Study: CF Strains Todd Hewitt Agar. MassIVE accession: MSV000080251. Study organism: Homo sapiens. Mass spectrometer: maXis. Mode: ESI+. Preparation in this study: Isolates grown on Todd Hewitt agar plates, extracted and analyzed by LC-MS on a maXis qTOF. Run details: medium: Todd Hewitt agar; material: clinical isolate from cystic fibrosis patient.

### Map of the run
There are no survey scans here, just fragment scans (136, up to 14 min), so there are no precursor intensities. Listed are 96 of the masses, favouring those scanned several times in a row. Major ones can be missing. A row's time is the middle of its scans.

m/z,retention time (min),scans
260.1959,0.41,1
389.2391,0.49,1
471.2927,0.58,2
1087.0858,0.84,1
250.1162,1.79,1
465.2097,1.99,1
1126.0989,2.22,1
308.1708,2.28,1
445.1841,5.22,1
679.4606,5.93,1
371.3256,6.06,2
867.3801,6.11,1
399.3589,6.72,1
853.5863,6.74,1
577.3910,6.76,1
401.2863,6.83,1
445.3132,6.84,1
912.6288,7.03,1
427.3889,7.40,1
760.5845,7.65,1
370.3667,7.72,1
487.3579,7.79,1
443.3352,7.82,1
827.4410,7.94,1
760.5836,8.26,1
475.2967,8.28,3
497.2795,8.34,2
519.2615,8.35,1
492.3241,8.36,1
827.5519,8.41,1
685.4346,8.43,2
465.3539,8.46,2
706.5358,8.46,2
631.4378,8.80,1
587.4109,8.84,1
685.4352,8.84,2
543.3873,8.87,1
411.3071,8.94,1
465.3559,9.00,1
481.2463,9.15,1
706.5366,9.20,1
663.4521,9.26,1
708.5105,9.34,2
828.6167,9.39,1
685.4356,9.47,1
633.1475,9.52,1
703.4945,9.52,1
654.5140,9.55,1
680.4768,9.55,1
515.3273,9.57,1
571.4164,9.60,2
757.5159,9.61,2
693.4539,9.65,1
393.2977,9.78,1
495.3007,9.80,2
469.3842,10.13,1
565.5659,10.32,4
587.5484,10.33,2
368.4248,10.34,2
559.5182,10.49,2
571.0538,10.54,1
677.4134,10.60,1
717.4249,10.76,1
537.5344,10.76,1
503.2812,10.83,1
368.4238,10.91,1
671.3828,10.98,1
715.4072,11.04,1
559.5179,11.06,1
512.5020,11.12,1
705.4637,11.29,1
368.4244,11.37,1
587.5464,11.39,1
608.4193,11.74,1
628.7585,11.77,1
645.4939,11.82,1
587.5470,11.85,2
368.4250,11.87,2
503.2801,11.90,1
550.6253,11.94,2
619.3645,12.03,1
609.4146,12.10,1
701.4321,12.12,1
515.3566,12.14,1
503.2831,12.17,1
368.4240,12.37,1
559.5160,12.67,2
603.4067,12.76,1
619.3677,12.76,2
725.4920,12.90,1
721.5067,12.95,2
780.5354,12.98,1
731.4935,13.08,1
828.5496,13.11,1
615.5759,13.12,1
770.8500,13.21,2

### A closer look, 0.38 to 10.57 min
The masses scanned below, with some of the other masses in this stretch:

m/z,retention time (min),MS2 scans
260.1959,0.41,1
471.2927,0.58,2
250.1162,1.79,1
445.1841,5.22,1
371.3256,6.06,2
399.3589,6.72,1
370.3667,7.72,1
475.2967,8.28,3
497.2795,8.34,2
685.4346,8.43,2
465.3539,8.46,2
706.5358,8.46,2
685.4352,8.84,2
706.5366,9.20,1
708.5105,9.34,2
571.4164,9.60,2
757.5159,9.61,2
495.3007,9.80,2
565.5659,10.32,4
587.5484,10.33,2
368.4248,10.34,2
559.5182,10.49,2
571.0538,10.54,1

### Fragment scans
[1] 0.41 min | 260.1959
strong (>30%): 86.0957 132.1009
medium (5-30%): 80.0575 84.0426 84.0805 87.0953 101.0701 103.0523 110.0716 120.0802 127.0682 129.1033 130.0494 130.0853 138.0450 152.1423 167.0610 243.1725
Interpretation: C12H26N3O3+; most likely C12H25N3O3 as [M+H]+. No structure assigned. (p = 0.94). Class: Carboxylic acids and derivatives.
Annotated peaks: 152.1423 C10H18N+; 132.1009 C6H14NO2+; 130.0853 C6H12NO2+; 130.0494 C5H8NO3+; 120.0802 C8H10N+; 110.0716 C5H8N3+; 101.0701 C4H9N2O+; 86.0957 C5H12N+; 84.0805 C5H10N+

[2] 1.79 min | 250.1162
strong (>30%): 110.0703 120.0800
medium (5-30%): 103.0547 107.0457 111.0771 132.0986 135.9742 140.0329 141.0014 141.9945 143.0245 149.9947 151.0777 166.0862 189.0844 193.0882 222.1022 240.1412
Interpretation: Formula: undetermined. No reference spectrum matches.

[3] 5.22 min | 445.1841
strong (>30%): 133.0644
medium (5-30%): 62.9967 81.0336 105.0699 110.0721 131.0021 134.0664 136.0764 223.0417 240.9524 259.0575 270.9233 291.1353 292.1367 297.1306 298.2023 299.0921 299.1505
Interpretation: Fragments with one fitting formula: 136.0764 C8H10NO+, 105.0699 C8H9+. Formula: undetermined. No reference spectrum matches.

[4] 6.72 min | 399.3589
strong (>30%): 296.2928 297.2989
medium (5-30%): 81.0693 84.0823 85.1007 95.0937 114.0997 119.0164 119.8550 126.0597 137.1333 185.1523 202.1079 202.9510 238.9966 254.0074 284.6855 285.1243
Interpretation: C23H47N2O3+; most likely C23H46N2O3 as [M+H]+. No structure assigned. (p = 0.91). Class: Carboxylic acids and derivatives.
Candidates for C23H46N2O3 [M+H]+, with the chance of each: pendecamaine, CCCCCCCCCCCCCCCC(=O)NCCC[N+](C)(C)CC(=O)[O-] (0.50); not listed (0.50)
Annotated peaks: 296.2928 C19H38NO+; 185.1523 C11H21O2+; 137.1333 C10H17+; 85.1007 C6H13+; 81.0693 C6H9+

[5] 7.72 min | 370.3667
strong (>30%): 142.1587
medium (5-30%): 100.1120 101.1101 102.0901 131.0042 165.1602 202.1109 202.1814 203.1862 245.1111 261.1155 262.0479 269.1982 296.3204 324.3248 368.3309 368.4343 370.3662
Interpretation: Best ion formula, uncertain: C23H48NO2+. (p = 0.69).
Annotated peaks: 370.3662 C23H48NO2+ precursor; 324.3248 C21H42NO+ loss of C2H6O; 142.1587 C9H20N+; 102.0901 C5H12NO+; 100.1120 C6H14N+

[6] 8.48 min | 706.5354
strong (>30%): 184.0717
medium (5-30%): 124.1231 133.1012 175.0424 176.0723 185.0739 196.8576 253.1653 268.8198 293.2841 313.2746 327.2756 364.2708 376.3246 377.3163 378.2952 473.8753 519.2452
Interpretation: Level 3: PC 30:0 | C38H76NO8P | [M+H]+. Sum composition; the individual chains are not resolved.
Annotated peaks: 313.2746 C19H37O3+; 293.2841 C20H37O+; 184.0717 C5H15NO4P+; 133.1012 C10H13+

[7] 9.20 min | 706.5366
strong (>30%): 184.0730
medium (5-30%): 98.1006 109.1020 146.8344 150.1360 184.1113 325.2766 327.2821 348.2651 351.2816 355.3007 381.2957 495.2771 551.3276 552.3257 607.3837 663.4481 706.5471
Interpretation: phosphatidylcholine; PC 30:0; C38H76NO8P; [M+H]+.
Annotated peaks: 381.2957 C23H41O4+; 355.3007 C25H39O+; 184.1113 C13H14N+; 184.0730 C5H15NO4P+; 109.1020 C8H13+

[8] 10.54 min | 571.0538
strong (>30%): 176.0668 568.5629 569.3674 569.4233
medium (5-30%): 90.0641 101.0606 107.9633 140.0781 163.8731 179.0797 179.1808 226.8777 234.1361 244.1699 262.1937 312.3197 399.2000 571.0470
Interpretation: Fragments with one fitting formula: 101.0606 C5H9O2+. Formula: undetermined. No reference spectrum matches.

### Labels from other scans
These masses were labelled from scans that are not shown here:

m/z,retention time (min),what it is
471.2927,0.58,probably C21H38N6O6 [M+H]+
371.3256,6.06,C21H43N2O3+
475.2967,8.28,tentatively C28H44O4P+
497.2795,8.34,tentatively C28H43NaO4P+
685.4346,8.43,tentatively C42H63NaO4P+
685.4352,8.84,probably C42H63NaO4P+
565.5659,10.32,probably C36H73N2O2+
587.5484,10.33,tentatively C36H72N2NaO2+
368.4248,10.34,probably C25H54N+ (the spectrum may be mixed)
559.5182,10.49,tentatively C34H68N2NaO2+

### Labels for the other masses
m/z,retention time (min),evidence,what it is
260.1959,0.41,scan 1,probably C12H25N3O3 [M+H]+
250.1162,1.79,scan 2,unknown
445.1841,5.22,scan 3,unknown
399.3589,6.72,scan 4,probably C23H46N2O3 [M+H]+
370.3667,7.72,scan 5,tentatively C23H48NO2+
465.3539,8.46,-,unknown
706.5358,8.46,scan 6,"PC 30:0, C38H76NO8P [M+H]+"
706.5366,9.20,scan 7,"PC 30:0, C38H76NO8P [M+H]+"
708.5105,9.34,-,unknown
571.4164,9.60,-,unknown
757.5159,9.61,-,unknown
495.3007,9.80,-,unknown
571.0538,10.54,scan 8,unknown